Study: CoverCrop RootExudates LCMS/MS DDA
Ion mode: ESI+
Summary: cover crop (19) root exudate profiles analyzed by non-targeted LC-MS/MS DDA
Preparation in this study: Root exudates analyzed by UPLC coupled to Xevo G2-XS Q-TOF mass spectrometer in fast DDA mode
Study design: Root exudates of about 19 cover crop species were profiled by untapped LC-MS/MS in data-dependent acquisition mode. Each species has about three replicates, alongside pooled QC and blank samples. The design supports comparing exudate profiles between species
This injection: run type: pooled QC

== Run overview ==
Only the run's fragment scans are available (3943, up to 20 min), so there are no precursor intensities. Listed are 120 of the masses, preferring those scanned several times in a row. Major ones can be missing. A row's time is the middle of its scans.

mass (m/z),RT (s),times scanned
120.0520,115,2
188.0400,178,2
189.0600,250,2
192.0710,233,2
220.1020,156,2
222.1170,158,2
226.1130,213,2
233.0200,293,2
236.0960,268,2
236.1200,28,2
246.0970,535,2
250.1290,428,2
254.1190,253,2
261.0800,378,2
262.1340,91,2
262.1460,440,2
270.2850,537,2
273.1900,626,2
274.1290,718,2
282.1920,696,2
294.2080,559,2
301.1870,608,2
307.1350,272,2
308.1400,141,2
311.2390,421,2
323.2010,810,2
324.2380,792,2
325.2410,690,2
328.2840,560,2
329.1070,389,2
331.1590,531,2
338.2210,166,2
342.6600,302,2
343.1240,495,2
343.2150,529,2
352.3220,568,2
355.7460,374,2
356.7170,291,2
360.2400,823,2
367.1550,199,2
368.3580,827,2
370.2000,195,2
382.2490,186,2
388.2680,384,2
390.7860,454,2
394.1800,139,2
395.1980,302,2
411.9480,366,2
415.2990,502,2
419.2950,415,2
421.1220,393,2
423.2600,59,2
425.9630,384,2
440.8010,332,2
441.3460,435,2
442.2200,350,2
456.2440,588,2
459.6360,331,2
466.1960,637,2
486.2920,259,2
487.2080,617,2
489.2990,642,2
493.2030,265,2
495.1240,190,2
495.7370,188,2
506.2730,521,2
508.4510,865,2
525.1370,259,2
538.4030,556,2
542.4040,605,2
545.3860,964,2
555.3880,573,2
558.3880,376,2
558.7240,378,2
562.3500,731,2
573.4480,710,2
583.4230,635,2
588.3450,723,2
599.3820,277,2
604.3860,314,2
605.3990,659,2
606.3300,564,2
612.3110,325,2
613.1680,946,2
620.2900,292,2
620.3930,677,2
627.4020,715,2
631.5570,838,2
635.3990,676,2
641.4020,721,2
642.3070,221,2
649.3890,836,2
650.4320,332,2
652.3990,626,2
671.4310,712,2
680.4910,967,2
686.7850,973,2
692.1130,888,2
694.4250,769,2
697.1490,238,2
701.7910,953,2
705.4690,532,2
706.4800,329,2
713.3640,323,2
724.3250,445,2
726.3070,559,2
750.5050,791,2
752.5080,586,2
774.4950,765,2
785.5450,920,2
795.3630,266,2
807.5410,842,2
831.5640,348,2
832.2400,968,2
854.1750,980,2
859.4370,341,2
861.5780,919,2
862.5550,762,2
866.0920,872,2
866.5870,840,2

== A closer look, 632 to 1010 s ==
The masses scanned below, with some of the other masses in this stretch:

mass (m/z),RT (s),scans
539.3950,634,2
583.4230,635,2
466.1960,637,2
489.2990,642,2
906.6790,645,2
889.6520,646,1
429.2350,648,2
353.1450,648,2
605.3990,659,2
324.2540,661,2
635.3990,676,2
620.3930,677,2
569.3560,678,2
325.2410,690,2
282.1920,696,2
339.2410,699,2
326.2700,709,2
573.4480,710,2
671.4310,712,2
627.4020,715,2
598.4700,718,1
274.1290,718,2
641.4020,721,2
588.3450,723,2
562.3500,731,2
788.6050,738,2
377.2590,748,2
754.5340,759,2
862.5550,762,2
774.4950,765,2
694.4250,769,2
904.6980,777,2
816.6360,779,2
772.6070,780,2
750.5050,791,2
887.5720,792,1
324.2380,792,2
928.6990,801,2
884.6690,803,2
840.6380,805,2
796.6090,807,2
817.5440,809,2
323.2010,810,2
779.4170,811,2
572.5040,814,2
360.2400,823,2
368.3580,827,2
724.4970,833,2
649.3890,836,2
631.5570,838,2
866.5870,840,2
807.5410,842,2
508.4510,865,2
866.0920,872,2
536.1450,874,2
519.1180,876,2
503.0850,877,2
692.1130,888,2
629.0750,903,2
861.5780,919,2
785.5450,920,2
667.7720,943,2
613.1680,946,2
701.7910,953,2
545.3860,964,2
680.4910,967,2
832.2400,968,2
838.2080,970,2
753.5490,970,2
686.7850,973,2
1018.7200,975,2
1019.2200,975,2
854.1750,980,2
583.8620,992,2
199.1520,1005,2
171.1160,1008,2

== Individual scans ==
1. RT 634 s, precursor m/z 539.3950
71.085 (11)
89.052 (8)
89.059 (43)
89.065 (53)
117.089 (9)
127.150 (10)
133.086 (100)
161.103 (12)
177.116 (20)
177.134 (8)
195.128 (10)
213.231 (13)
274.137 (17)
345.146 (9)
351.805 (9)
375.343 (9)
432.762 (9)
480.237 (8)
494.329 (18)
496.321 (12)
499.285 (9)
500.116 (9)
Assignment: Tentative composition C31H55O7+. Another ion of the same compound would help confirm this.

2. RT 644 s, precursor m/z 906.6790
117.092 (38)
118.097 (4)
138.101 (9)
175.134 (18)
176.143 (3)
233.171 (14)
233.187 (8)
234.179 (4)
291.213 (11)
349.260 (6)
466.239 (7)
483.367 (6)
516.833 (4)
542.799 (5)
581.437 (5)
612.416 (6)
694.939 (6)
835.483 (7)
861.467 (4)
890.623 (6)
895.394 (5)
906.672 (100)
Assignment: Tentative composition C45H96NO16+. This scan alone may not settle the call.

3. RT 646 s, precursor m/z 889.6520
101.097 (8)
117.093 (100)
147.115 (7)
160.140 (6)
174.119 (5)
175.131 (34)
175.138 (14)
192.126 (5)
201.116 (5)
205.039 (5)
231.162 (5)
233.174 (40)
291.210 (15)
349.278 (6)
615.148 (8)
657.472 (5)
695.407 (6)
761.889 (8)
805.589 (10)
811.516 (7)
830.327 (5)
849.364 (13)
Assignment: Tentative composition C45H93O16+. This scan alone may not settle the call. Some main peaks are unassigned, so the spectrum may be mixed.

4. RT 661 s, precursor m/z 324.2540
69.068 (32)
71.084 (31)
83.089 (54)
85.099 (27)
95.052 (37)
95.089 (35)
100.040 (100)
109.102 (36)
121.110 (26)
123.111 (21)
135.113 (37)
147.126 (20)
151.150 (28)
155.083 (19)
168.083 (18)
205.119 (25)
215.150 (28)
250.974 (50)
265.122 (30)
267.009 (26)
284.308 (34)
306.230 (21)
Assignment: Tentative composition C19H34NO3+.

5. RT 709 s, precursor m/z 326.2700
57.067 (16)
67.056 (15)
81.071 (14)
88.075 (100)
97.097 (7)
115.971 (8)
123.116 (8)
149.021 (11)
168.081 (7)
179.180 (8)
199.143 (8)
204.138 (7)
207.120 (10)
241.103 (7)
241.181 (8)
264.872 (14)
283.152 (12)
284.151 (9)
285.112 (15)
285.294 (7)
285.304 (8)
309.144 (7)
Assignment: Tentative composition C19H36NO3+.
Assigned peaks: 67.056 C5H7+; 81.071 C6H9+; 88.075 C4H10NO+; 123.116 C9H15+; 179.180 C13H23+ (loss of C6H13NO3); 241.181 C14H25O3+ (loss of C5H11N)

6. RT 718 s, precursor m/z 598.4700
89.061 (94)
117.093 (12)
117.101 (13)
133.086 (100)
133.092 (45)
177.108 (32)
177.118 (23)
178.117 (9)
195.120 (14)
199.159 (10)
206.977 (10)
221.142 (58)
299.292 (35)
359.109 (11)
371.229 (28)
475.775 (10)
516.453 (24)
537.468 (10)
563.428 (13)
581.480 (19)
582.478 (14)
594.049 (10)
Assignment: Tentative composition C34H64NO7+.
Assigned peaks: 299.292 C19H39O2+; 563.428 C34H59O6+ (loss of H2O + NH3)

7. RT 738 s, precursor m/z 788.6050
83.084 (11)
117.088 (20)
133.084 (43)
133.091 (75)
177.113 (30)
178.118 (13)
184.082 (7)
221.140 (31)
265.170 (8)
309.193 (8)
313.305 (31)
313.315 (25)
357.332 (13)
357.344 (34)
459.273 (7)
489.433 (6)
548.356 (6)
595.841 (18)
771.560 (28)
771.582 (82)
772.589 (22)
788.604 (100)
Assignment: Likely formula C40H82O13 ([M+NH4]+, ion C40H86NO13+).

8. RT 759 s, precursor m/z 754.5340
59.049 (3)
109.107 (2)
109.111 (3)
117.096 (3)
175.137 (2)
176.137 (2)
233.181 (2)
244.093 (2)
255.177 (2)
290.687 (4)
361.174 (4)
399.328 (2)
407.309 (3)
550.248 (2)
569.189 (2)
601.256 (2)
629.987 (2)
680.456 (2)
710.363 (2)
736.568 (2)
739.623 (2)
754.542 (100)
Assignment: Tentative composition C42H77NO8P+. This scan alone may not settle the call.

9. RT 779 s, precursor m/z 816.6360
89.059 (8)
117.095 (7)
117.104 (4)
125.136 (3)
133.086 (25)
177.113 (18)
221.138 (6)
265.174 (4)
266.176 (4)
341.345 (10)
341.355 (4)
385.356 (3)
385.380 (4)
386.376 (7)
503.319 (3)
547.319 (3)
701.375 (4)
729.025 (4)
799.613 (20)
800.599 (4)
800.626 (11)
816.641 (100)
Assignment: Tentative composition C42H90NO13+.
Assigned peaks: 89.059 C4H9O2+; 133.086 C6H13O3+; 177.113 C8H17O4+; 221.138 C10H21O5+; 266.176 C15H24NO3+; 385.380 C28H49+; 386.376 C27H48N+; 799.613 C42H87O13+ (loss of NH3); 816.641 precursor

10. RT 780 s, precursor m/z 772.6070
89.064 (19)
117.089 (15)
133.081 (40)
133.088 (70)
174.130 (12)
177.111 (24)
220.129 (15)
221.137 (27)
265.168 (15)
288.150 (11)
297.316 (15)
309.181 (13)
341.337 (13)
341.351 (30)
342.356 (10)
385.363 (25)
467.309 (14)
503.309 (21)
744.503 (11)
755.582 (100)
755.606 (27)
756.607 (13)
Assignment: Tentative composition C40H86NO12+. This spectrum alone may not be enough to confirm it.
Assigned peaks: 177.111 C8H17O4+; 221.137 C10H21O5+; 297.316 C20H41O+; 503.309 C22H47O12+; 755.582 C40H83O12+ (loss of NH3)

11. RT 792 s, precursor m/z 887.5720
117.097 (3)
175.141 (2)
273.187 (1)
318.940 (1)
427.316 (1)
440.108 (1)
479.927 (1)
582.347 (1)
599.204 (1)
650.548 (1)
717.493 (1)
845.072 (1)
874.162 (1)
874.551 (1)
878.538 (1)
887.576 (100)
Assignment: Tentative composition C45H84NaO15+. Another ion of the same compound would help confirm this.

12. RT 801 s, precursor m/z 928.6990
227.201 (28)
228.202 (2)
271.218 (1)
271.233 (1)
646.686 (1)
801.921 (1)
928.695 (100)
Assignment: Tentative composition C48H98NO15+. This scan alone may not settle the call.
Chance of each structure for C48H94O15 [M+NH4]+: CCCCCCCCCCCC(=O)OCCOCCOCCOCCOCCOCCOCCOCCOCCOCCOCCOCCOC(=O)CCCCCCCCCCC 0.26; none of these 0.74
Assigned peaks: 227.201 C14H27O2+; 928.695 precursor

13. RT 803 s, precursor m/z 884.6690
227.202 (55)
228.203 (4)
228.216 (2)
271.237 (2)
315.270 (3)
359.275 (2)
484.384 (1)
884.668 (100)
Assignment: [M+NH4]+ of C46H90O14; probably CCCCCCCCCCCC(=O)OCCOCCOCCOCCOCCOCCOCCOCCOCCOCCOCCOC(=O)CCCCCCCCCCC or a near isomer. This scan alone may not settle the call.
Assigned peaks: 227.202 C14H27O2+; 315.270 C22H35O+; 884.668 precursor

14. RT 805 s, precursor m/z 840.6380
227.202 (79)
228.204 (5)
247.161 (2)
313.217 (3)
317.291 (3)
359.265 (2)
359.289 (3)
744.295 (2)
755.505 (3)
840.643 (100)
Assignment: [M+NH4]+ of C44H86O13; probably CCCCCCCCCCCC(=O)OCCOCCOCCOCCOCCOCCOCCOCCOCCOCCOC(=O)CCCCCCCCCCC or a near isomer.
Assigned peaks: 227.202 C14H27O2+; 840.643 precursor

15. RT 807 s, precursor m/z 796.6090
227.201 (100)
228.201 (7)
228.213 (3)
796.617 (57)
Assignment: [M+NH4]+ of C42H82O12; probably CCCCCCCCCCCC(=O)OCCOCCOCCOCCOCCOCCOCCOCCOCCOC(=O)CCCCCCCCCCC or a near isomer. This scan alone may not settle the call.
Assigned peaks: 227.201 C14H27O2+; 796.617 precursor

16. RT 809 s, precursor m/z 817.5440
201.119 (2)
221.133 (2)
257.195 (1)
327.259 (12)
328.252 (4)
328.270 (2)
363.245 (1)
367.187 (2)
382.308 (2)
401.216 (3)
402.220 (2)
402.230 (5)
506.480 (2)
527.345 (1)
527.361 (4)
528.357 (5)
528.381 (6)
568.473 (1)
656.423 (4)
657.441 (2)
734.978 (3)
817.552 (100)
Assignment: Elutes with scan 15, and together they fit one molecule, C42H82O12, as [M+NH4]+ there and [M+K]+ here. So this ion is probably C42H82KO12+.

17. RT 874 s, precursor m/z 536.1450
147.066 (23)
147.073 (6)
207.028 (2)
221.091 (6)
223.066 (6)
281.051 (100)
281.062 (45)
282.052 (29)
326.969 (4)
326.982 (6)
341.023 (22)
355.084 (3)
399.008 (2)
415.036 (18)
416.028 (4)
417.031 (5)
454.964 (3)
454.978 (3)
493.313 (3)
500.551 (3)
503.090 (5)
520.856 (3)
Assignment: Reads as siloxane background ion.

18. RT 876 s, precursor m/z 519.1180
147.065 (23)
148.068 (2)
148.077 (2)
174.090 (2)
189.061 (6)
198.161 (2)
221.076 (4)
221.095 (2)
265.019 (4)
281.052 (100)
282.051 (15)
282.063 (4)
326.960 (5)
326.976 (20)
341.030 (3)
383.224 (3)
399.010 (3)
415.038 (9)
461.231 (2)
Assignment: Reads as siloxane background ion.

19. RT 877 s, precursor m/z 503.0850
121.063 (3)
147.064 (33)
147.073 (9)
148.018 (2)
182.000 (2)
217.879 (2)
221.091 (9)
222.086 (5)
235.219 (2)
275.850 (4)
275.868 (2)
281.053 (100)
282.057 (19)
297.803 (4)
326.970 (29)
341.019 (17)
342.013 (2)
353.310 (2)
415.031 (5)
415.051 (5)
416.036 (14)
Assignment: Reads as siloxane background ion.

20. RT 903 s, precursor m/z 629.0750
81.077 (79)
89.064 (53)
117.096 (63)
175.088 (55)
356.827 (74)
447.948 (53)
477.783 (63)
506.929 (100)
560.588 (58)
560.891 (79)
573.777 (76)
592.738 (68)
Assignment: Reads as inorganic or metal-containing ion.

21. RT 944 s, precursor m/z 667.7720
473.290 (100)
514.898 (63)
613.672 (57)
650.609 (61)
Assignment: Reads as inorganic or metal-containing ion.

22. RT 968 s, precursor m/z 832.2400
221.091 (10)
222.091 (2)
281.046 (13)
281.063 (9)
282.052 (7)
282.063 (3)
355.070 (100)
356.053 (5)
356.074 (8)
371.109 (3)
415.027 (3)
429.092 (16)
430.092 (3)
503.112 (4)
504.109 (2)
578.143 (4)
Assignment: Reads as siloxane background ion. This scan alone may not settle the call.

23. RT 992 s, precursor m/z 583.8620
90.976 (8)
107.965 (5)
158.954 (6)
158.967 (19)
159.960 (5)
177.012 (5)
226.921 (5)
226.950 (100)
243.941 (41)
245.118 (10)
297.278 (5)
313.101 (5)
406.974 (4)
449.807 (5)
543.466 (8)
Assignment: Reads as inorganic or metal-containing ion.

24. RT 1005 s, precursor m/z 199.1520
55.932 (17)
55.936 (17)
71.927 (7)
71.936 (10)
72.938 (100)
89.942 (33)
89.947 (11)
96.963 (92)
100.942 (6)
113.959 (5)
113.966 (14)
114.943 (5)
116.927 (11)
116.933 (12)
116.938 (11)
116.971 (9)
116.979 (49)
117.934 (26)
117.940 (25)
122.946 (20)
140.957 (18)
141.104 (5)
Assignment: Reads as inorganic or metal-containing ion.

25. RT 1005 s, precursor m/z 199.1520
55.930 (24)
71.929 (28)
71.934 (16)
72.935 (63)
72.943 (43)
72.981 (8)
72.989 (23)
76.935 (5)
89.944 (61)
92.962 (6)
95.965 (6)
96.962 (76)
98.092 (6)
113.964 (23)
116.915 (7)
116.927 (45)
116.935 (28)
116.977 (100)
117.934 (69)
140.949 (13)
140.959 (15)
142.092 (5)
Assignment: Reads as inorganic or metal-containing ion.

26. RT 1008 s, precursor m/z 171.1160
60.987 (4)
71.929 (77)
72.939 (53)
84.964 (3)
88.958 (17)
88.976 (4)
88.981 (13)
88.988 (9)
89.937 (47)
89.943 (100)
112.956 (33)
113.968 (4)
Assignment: Reads as inorganic or metal-containing ion. This scan alone may not settle the call.

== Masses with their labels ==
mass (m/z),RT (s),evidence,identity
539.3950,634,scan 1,tentatively C31H55O7+
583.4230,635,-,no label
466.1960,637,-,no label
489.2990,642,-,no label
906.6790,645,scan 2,tentatively C45H96NO16+
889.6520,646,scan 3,tentatively C45H93O16+ (the spectrum may be mixed)
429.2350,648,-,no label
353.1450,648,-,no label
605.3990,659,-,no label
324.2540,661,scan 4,tentatively C19H34NO3+
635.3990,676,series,"probably a PEG-type polymer or detergent, one of a series 44.026 Da apart in neutral mass"
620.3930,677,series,"probably a PEG-type polymer or detergent, one of a series 44.026 Da apart in neutral mass"
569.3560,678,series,"probably a PEG-type polymer or detergent, one of a series 44.026 Da apart in neutral mass"
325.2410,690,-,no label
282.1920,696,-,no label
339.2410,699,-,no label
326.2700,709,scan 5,tentatively C19H36NO3+
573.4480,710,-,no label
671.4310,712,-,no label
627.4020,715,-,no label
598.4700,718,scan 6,tentatively C34H64NO7+
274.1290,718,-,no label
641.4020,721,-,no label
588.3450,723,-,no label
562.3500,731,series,"probably a PEG-type polymer or detergent, one of a series 44.026 Da apart in neutral mass"
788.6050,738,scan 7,probably C40H82O13 [M+NH4]+
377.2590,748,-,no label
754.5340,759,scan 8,tentatively C42H77NO8P+
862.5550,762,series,"probably a PEG-type polymer or detergent, one of a series 44.026 Da apart in neutral mass"
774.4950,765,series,"probably a PEG-type polymer or detergent, one of a series 44.026 Da apart in neutral mass"
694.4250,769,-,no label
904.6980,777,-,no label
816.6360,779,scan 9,tentatively C42H90NO13+
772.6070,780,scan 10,tentatively C40H86NO12+
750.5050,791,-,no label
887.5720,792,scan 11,tentatively C45H84NaO15+
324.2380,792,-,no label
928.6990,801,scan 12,tentatively C48H98NO15+
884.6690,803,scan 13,"likely CCCCCCCCCCCC(=O)OCCOCCOCCOCCOCCOCCOCCOCCOCCOCCOCCOC(=O)CCCCCCCCCCC or an isomer, C46H90O14 [M+NH4]+, usually a lab contaminant"
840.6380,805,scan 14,"likely CCCCCCCCCCCC(=O)OCCOCCOCCOCCOCCOCCOCCOCCOCCOCCOC(=O)CCCCCCCCCCC or an isomer, C44H86O13 [M+NH4]+, usually a lab contaminant"
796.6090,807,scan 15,"likely CCCCCCCCCCCC(=O)OCCOCCOCCOCCOCCOCCOCCOCCOCCOC(=O)CCCCCCCCCCC or an isomer, C42H82O12 [M+NH4]+, usually a lab contaminant"
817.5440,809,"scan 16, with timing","probably [M+K]+ of the molecule that gives 796.6090 (C42H82O12), usually a lab contaminant"
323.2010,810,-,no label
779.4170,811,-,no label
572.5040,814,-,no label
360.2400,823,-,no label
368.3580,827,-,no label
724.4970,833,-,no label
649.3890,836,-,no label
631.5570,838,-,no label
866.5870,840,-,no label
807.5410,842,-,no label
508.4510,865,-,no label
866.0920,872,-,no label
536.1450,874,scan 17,probably a siloxane background ion
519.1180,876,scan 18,probably a siloxane background ion
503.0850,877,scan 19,probably a siloxane background ion
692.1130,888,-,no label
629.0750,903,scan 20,probably an inorganic or metal-containing ion
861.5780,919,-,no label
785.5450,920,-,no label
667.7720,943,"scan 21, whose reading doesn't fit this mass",no label
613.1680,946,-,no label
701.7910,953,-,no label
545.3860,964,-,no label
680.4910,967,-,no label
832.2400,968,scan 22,probably a siloxane background ion
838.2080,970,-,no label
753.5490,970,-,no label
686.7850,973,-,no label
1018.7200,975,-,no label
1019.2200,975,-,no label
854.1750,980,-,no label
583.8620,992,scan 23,probably an inorganic or metal-containing ion
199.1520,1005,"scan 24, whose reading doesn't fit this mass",no label
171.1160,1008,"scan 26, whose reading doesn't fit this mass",no label

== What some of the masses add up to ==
- At 807 s, 2 masses probably come from one molecule, likely CCCCCCCCCCCC(=O)OCCOCCOCCOCCOCCOCCOCCOCCOCCOC(=O)CCCCCCCCCCC or an isomer (C42H82O12), usually a lab contaminant: 796.6090 [M+NH4]+ and 817.5440 [M+K]+.